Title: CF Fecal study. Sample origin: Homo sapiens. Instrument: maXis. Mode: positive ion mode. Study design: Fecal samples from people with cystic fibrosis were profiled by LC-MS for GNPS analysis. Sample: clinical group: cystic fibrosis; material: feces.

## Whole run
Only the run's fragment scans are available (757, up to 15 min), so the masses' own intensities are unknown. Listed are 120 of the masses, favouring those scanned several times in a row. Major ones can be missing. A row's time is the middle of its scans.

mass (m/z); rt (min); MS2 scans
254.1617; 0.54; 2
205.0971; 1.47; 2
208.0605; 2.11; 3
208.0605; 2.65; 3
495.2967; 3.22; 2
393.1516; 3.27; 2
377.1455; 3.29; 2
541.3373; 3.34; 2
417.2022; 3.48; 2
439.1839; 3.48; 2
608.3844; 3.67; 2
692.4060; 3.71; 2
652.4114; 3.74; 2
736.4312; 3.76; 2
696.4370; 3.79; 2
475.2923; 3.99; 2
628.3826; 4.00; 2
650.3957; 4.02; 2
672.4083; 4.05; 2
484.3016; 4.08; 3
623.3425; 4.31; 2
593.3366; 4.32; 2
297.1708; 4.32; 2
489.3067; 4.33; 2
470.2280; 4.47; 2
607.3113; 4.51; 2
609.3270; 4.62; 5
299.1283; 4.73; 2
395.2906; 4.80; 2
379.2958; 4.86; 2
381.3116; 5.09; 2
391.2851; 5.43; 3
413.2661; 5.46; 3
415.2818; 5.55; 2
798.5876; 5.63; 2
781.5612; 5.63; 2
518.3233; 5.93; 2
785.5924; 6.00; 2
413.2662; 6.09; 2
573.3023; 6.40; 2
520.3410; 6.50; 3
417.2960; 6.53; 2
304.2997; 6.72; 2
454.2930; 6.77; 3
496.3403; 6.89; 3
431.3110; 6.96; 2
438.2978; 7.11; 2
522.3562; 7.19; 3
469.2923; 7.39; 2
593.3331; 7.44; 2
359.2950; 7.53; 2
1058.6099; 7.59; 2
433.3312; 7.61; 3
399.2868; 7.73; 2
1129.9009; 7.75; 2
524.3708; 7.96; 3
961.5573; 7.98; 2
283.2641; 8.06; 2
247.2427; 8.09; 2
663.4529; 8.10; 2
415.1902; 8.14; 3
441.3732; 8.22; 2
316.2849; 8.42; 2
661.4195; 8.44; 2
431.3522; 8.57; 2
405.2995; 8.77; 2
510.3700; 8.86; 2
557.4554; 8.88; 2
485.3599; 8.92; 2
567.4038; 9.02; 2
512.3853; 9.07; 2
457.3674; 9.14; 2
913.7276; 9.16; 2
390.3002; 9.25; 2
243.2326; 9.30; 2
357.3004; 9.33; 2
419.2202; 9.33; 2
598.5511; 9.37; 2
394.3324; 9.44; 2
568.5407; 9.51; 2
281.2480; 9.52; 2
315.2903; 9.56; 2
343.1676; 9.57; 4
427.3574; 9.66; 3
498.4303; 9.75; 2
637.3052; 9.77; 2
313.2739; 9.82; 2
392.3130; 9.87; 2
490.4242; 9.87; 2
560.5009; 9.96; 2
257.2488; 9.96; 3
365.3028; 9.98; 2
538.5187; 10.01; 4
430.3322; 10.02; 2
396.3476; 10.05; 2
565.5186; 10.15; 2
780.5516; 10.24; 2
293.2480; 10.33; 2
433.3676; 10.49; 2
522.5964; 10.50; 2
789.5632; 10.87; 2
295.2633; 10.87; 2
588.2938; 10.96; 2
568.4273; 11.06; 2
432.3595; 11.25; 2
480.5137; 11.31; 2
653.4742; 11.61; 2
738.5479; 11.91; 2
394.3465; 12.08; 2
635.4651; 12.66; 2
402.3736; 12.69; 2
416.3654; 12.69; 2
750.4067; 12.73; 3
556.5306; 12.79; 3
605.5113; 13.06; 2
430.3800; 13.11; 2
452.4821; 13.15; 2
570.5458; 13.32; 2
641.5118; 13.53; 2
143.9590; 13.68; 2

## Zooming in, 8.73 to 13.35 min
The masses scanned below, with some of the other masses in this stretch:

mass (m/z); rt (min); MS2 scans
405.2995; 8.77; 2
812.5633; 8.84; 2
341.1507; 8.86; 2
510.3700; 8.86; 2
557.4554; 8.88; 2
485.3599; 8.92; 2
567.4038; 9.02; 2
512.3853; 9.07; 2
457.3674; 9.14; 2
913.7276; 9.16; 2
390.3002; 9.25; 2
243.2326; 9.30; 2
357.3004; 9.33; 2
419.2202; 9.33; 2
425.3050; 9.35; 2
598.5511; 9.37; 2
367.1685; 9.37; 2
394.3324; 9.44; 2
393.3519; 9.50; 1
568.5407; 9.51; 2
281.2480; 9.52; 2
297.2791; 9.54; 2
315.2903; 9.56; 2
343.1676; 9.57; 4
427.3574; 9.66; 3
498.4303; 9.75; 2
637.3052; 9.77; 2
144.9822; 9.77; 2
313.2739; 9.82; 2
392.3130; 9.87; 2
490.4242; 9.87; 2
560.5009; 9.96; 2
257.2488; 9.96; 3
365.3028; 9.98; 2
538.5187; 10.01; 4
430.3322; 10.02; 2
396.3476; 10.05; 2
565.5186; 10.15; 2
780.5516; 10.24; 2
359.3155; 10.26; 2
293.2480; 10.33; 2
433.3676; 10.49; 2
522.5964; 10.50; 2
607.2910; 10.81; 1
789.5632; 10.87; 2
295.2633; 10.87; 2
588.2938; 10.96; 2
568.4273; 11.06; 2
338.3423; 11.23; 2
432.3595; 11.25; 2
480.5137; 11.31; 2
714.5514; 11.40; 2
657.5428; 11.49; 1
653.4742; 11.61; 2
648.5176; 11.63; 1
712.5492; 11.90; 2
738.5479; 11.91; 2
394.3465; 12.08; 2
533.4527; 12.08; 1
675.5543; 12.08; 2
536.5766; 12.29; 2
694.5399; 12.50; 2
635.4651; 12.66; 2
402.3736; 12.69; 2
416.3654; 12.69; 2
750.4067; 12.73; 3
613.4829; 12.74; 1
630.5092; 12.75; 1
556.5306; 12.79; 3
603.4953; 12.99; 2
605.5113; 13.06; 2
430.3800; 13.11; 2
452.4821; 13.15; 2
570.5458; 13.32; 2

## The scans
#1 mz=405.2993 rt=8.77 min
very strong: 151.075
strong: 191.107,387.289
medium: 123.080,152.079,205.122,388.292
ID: Ion C25H41O4+, likely [M+H]+ of C25H40O4; structure open. Estimated probability 0.99. Class: Prenol lipids.
Structure candidates for C25H40O4 [M+H]+, most likely first: 0.56 11'-Carboxy-gamma-chromanol, Cc1c(O)cc2c(c1C)OC(C)(CCCC(C)CCCC(C)CCC(=O)O)CC2; 0.44 something else
Peak assignments: 123.080 C8H11O+; 151.075 C9H11O2+; 191.107 C12H15O2+; 205.122 C13H17O2+; 387.289 C25H39O3+ loss of H2O

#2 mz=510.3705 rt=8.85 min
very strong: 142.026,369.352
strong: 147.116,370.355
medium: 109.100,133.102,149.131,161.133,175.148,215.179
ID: C29H52NO4P, [M+H]+: CC(C)CCCC(C)C1CCC2C3CC=C4CC(OP(=O)(O)OCCN)CCC4(C)C3CCC12C or an isomer (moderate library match).
Peak assignments: 109.100 C8H13+; 133.102 C10H13+; 142.026 C2H9NO4P+; 147.116 C11H15+; 149.131 C11H17+; 161.133 C12H17+; 175.148 C13H19+; 215.179 C16H23+; 369.352 C27H45+ loss of C2H8NO4P

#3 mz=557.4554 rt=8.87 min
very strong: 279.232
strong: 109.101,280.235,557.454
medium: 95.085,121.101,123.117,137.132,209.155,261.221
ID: Composition C36H61O4+; not identified further. Estimated probability 1.00. Class: Fatty Acyls.
Peak assignments: 95.085 C7H11+; 109.101 C8H13+; 121.101 C9H13+; 123.117 C9H15+; 137.132 C10H17+; 209.155 C13H21O2+; 261.221 C18H29O+; 279.232 C18H31O2+; 557.454 C36H61O4+ precursor

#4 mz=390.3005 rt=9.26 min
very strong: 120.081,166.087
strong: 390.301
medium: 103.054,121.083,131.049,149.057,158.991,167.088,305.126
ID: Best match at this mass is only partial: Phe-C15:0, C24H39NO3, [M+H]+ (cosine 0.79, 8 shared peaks). Tentative formulas, best first: C24H40NO3+ 0.60. If right, neutral C24H39NO3, [M+H]+. Assuming C24H40NO3+: peaks explained: 166.087 C9H12NO2+, 131.049 C9H7O+, 120.081 C8H10N+, 103.054 C8H7+.

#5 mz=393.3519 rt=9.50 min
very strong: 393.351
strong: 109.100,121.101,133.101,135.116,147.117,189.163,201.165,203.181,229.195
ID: Best ion formula, uncertain: C29H45+. Estimated probability 0.86.
Peak assignments: 109.100 C8H13+; 121.101 C9H13+; 133.101 C10H13+; 135.116 C10H15+; 147.117 C11H15+; 189.163 C14H21+; 201.165 C15H21+ loss of C14H24; 229.195 C17H25+ loss of C12H20; 393.351 C29H45+ precursor

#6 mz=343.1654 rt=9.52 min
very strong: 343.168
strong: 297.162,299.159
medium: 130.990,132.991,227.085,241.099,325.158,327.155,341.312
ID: Ion C19H23N2O4+, likely [M+H]+ of C19H22N2O4; structure open.

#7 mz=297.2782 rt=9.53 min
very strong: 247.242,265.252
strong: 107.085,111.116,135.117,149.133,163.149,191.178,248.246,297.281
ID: Ion C19H37O2+, likely [M+H]+ of C19H36O2; structure open. Estimated probability 0.95. Class: Fatty Acyls.
Peak assignments: 107.085 C8H11+; 111.116 C8H15+ loss of C11H22O2; 135.117 C10H15+; 149.133 C11H17+; 163.149 C12H19+; 247.242 C18H31+; 265.252 C18H33O+ loss of CH4O; 297.281 C19H37O2+ precursor

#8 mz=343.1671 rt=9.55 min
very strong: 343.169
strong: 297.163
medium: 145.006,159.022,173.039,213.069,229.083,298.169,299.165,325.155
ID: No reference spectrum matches. No confident formula. Mass differences fit H2O to 325.155, CH2O2 to 297.163.

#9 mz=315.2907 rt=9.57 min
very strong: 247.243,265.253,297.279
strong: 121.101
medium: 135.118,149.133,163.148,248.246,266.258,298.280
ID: Ion C19H39O3+, likely [M+H]+ of C19H38O3; structure open. Estimated probability 0.99. Class: Fatty Acyls.
Structure candidates for C19H38O3 [M+H]+, most likely first: 0.15 methyl 10-hydroxyoctadecanoate, CCCCCCCCC(O)CCCCCCCCC(=O)OC; 0.11 methyl 11-hydroxyoctadecanoate, CCCCCCCC(O)CCCCCCCCCC(=O)OC; 0.09 Methyl 12-hydroxyoctadecanoate, CCCCCCC(O)CCCCCCCCCCC(=O)OC; 0.09 methyl 13-hydroxyoctadecanoate, CCCCCC(O)CCCCCCCCCCCC(=O)OC; 0.09 methyl (9R)-9-hydroxyoctadecanoate, CCCCCCCCCC(O)CCCCCCCC(=O)OC; 0.47 something else
Peak assignments: 121.101 C9H13+; 135.118 C10H15+; 149.133 C11H17+; 163.148 C12H19+; 247.243 C18H31+; 265.253 C18H33O+; 297.279 C19H37O2+ loss of H2O

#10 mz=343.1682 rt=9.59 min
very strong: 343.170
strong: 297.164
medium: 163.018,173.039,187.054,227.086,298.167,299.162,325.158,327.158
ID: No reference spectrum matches. No confident formula. Mass differences fit H2O to 325.158, CH2O2 to 297.164.

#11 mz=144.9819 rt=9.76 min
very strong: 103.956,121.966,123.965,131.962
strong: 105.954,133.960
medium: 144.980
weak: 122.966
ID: Likely inorganic or metal-containing ion. Estimated probability 0.80.

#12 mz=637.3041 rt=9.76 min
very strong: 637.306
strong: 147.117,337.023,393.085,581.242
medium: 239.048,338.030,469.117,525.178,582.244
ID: Best ion formula, uncertain: C33H51O8P2+. A better scan would help confirm this. Estimated probability 0.78.
Peak assignments: 147.117 C11H15+; 393.085 C15H23O8P2+; 469.117 C21H27O8P2+ loss of C12H24; 525.178 C25H35O8P2+ loss of C8H16; 581.242 C29H43O8P2+ loss of C4H8; 637.306 C33H51O8P2+ precursor

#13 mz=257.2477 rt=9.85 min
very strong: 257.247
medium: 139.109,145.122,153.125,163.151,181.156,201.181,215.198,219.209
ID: Ion C16H33O2+, likely [M+H]+ of C16H32O2; structure open.

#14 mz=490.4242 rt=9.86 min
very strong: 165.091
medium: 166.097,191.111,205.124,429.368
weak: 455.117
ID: Tentatively alpha-TOCHOPHERYL ACETATE, CC(=O)Oc1c(C)c(C)c2c(c1C)CCC(C)(CCCC(C)CCCC(C)CCCC(C)C)O2 or a related isomer (C31H52O3, [M+NH4]+). A better scan would help confirm this. Estimated probability 0.60.
Structure candidates for C31H52O3 [M+NH4]+, most likely first: 0.30 alpha-TOCHOPHERYL ACETATE, CC(=O)Oc1c(C)c(C)c2c(c1C)CCC(C)(CCCC(C)CCCC(C)CCCC(C)C)O2; 0.05 CCCCCCCCCCCCCCCCC1(C)CCc2c(C)c(OC(C)=O)c(C)c(C)c2O1; 0.03 C=C(CCCC(C)CCCC(C)CCCC(C)C)CCc1c(C)c(OC(C)=O)c(C)c(C)c1O; 0.62 something else
Peak assignments: 165.091 C10H13O2+

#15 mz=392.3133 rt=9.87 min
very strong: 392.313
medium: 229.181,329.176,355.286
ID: Composition C22H43NNaO3+; not identified further. Estimated probability 0.98. Class: Carboxylic acids and derivatives. Another ion of the same compound would help confirm this.
Peak assignments: 229.181 C13H25O3+ loss of C9H18NNa; 392.313 C22H43NNaO3+ precursor

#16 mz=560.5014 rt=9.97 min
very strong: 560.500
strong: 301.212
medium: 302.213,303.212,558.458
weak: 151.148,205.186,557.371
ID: Tentatively the lipid Cer 34:1;O2 (C34H67NO3, [M+Na]+). Another ion of the same compound would help confirm this. Estimated probability 0.56.
Peak assignments: 151.148 C11H19+; 560.500 C34H67NNaO3+ precursor

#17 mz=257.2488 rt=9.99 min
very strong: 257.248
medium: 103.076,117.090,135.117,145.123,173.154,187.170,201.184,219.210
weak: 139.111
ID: Best ion formula, uncertain: C16H33O2+. Estimated probability 0.80.
Structure candidates for C16H32O2 [M+H]+, most likely first: 0.18 Methyl pentadecanoate, CCCCCCCCCCCCCCC(=O)OC; 0.82 something else
Peak assignments: 103.076 C5H11O2+ loss of C11H22; 117.090 C6H13O2+ loss of C10H20; 135.117 C10H15+; 139.111 C9H15O+; 145.123 C8H17O2+ loss of C8H16; 173.154 C10H21O2+ loss of C6H12; 187.170 C11H23O2+ loss of C5H10; 201.184 C12H25O2+ loss of C4H8; 257.248 C16H33O2+ precursor

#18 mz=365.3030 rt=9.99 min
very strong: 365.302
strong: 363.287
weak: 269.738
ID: Best ion formula, uncertain: C23H41O3+. A better scan would help confirm this.

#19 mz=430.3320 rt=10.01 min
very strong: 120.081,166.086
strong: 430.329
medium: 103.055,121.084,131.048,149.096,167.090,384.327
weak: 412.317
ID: Tentatively the lipid FA 18:1 amide of phenylalanine (C27H43NO3, [M+H]+). Estimated probability 0.52.
Peak assignments: 103.055 C8H7+; 120.081 C8H10N+; 149.096 C10H13O+; 166.086 C9H12NO2+; 384.327 C26H42NO+ loss of CH2O2; 430.329 C27H44NO3+ precursor

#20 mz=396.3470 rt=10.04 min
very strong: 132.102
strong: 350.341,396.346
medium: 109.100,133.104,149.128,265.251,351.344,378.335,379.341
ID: Tentatively the lipid FA 18:1 amide of leucine (C24H45NO3, [M+H]+). Estimated probability 0.65.
Peak assignments: 132.102 C6H14NO2+; 265.251 C18H33O+ loss of C6H13NO2; 350.341 C23H44NO+ loss of CH2O2; 378.335 C24H44NO2+ loss of H2O; 396.346 C24H46NO3+ precursor

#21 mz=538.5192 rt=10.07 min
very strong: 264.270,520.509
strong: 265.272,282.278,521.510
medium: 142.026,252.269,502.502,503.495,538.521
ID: Appears at about the same time as scan 16, and together they fit one molecule, C34H67NO3, as [M+Na]+ there and [M+H]+ here. Level 3: Cer 18:1;O2/16:0 | C34H67NO3 | [M+H]+.
Peak assignments: 252.269 C17H34N+; 264.270 C18H34N+; 282.278 C18H36NO+; 502.502 C34H64NO+ loss of 2 H2O; 520.509 C34H66NO2+ loss of H2O; 538.521 C34H68NO3+ precursor

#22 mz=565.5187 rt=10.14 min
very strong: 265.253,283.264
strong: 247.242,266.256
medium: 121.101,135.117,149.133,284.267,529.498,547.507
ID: Composition C36H69O4+; not identified further. Estimated probability 1.00. Class: Fatty Acyls.
Peak assignments: 121.101 C9H13+; 135.117 C10H15+; 149.133 C11H17+; 247.242 C18H31+; 265.253 C18H33O+; 283.264 C18H35O2+; 529.498 C36H65O2+ loss of 2 H2O; 547.507 C36H67O3+ loss of H2O

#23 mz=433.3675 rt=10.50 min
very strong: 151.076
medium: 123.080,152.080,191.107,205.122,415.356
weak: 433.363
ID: Composition C28H49O3+; not identified further. Estimated probability 1.00. Class: Prenol lipids.
Peak assignments: 123.080 C8H11O+; 151.076 C9H11O2+; 191.107 C12H15O2+; 205.122 C13H17O2+; 415.356 C28H47O2+ loss of H2O; 433.363 C28H49O3+ precursor

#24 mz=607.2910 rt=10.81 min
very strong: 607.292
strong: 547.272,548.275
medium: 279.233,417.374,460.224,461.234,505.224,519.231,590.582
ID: Best ion formula, uncertain: C36H39N4O5+. Estimated probability 0.68.
Structure candidates for C36H38N4O5 [M+H]+, most likely first: 0.14 C=Cc1c(C)c2cc3nc(c4c5[nH]c(cc6nc(cc1[nH]2)C(C)=C6CC)c(C)c5=C(O)C4C(=O)OC)C(CCC(=O)OC)C=3C; 0.04 C=CC1=C(C)c2cc3nc(c4c5[nH]c(cc6[nH]c(cc1n2)c(C)c6CC)c(C)c5C(=O)OC(=O)C4)C(CCCOC(C)=O)C3C; 0.82 something else
Peak assignments: 461.234 C30H29N4O+ loss of C6H10O4; 505.224 C31H29N4O3+ loss of C5H10O2; 547.272 C34H35N4O3+ loss of C2H4O2; 607.292 C36H39N4O5+ precursor

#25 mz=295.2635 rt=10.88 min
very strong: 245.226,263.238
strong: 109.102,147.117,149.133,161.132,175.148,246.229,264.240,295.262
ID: Composition C19H35O2+; not identified further. Estimated probability 1.00. Class: Fatty Acyls.
Peak assignments: 109.102 C8H13+ loss of C11H22O2; 147.117 C11H15+; 149.133 C11H17+ loss of C8H18O2; 161.132 C12H17+; 245.226 C18H29+; 263.238 C18H31O+ loss of CH4O; 295.262 C19H35O2+ precursor

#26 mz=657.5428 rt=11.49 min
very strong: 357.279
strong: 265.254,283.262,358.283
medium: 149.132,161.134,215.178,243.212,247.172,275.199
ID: Ion C42H73O5+, likely [M+H]+ of C42H72O5; structure open. Estimated probability 0.79. Class: Steroids and steroid derivatives.
Peak assignments: 149.132 C11H17+; 161.134 C12H17+; 215.178 C16H23+; 243.212 C18H27+; 265.254 C18H33O+; 275.199 C18H27O2+; 283.262 C18H35O2+; 357.279 C24H37O2+

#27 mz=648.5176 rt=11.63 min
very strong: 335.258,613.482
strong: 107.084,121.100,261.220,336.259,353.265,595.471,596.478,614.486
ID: Best ion formula, uncertain: C39H70NO6+.
Peak assignments: 107.084 C8H11+; 121.100 C9H13+; 261.220 C18H29O+; 335.258 C21H35O3+; 595.471 C39H63O4+ loss of 2 H2O + NH3; 596.478 C39H64O4+•; 613.482 C39H65O5+ loss of H2O + NH3; 614.486 C39H66O5+•

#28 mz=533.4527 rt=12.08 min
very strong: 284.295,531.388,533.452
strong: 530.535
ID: Best ion formula, uncertain: C32H62NaO4+. Another ion of the same compound would help confirm this. Much of the strong signal is not assigned to this ion.

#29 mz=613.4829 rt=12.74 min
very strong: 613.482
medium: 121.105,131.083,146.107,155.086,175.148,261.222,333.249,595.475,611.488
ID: Ion C39H65O5+, likely [M+H]+ of C39H64O5; structure open.

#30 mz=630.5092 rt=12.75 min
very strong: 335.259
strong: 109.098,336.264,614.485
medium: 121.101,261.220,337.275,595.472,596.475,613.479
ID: Comes out with scan 29, and the two masses fit one molecule, C39H64O5, as [M+H]+ there and [M+NH4]+ here. DG 18:3_18:3, C39H64O5, [M+NH4]+; diacylglycerol by its class-specific fragments.
Peak assignments: 121.101 C9H13+; 261.220 C18H29O+; 335.259 C21H35O3+; 337.275 C21H37O3+; 595.472 C39H63O4+ loss of H2O + NH3; 613.479 C39H65O5+ loss of NH3

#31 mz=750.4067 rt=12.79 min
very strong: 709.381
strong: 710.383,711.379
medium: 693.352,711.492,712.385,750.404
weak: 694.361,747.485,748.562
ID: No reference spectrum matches. Tentative formulas, best first: C39H60NO13+ 0.09.

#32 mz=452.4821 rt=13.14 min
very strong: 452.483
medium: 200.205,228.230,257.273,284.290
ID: Composition C30H62NO+; not identified further. Estimated probability 0.95.
Peak assignments: 228.230 C14H30NO+; 452.483 C30H62NO+ precursor

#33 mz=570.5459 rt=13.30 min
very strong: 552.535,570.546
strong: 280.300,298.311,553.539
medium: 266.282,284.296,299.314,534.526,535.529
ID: Ion C35H72NO4+, likely [M+H]+ of C35H71NO4; structure open. Estimated probability 0.96. Class: Sphingolipids.
Peak assignments: 280.300 C19H38N+; 284.296 C18H38NO+; 298.311 C19H40NO+; 534.526 C35H68NO2+ loss of 2 H2O; 552.535 C35H70NO3+ loss of H2O; 570.546 C35H72NO4+ precursor

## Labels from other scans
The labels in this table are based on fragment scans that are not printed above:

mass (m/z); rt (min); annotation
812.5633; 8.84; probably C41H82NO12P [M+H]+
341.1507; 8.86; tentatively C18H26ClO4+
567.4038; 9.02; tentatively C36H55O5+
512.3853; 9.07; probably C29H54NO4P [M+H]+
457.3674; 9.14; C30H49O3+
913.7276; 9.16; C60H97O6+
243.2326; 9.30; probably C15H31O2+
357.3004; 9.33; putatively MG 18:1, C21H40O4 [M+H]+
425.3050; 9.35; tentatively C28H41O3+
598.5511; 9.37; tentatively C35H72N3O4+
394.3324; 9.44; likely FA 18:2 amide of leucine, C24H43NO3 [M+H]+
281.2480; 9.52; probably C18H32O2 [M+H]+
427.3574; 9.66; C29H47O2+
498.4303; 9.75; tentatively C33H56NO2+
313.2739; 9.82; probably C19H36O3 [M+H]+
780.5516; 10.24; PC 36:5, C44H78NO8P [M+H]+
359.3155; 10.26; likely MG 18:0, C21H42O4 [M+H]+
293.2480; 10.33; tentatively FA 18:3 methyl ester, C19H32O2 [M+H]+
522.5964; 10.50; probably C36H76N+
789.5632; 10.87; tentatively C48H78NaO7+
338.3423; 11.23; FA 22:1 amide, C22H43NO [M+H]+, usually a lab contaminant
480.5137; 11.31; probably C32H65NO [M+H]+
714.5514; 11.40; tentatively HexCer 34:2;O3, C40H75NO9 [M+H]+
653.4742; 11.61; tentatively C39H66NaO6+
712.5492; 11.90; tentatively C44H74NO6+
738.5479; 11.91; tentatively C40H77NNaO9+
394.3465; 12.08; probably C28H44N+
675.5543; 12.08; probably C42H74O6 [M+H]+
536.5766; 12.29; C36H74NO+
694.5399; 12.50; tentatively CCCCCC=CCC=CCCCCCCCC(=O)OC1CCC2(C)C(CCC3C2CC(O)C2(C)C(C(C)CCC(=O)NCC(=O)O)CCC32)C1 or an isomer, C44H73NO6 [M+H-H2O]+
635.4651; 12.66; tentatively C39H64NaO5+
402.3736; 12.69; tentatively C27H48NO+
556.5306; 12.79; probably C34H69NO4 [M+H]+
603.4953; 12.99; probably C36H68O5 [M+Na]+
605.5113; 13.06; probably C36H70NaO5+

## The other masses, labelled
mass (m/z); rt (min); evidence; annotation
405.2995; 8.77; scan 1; probably C25H40O4 [M+H]+
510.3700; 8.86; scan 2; tentatively CC(C)CCCC(C)C1CCC2C3CC=C4CC(OP(=O)(O)OCCN)CCC4(C)C3CCC12C or an isomer, C29H52NO4P [M+H]+
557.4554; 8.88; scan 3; C36H61O4+
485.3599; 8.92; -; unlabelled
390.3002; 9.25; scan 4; unlabelled
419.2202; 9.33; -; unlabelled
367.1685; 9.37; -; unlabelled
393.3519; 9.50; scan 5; tentatively C29H45+
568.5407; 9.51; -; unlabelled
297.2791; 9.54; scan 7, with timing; probably [M+H-H2O]+ of the molecule that gives 315.2903 (C19H38O3)
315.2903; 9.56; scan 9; probably C19H38O3 [M+H]+
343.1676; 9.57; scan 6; probably C19H22N2O4 [M+H]+
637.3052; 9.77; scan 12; tentatively C33H51O8P2+
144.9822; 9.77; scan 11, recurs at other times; probably an inorganic or metal-containing ion (perhaps background, or a peak's tail)
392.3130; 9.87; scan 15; probably C22H43NNaO3+
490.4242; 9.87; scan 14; tentatively alpha-TOCHOPHERYL ACETATE or an isomer, C31H52O3 [M+NH4]+
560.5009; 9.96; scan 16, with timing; probably [M+Na]+ of the molecule that gives 538.5187 (Cer 18:1;O2/16:0)
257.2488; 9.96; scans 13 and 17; probably C16H32O2 [M+H]+
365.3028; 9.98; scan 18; tentatively C23H41O3+
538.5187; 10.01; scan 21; Cer 18:1;O2/16:0, C34H67NO3 [M+H]+
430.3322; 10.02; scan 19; tentatively FA 18:1 amide of phenylalanine, C27H43NO3 [M+H]+
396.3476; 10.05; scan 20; tentatively FA 18:1 amide of leucine, C24H45NO3 [M+H]+
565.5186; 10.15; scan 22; C36H69O4+
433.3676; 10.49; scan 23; C28H49O3+
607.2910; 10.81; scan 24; tentatively C36H39N4O5+
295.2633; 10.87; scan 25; C19H35O2+
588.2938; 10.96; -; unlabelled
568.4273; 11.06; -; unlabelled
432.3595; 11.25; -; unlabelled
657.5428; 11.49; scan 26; probably C42H72O5 [M+H]+
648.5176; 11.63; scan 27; tentatively C39H70NO6+
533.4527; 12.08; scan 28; tentatively C32H62NaO4+ (the spectrum may be mixed)
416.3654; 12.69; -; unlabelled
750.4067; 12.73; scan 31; unlabelled
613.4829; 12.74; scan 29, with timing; probably [M+H]+ of the molecule that gives 630.5092 (DG 18:3_18:3)
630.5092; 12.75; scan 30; DG 18:3_18:3, C39H64O5 [M+NH4]+
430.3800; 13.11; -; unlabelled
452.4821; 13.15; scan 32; C30H62NO+
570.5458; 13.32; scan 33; probably C35H71NO4 [M+H]+

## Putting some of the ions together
- At 9.56 min, 2 masses probably come from one molecule, C19H38O3: 315.2903 [M+H]+ and 297.2791 [M+H-H2O]+.
- At 10.01 min, 2 masses probably come from one molecule, Cer 18:1;O2/16:0 (C34H67NO3): 538.5187 [M+H]+ and 560.5009 [M+Na]+.
- At 12.75 min, 2 masses probably come from one molecule, DG 18:3_18:3 (C39H64O5): 630.5092 [M+NH4]+ and 613.4829 [M+H]+.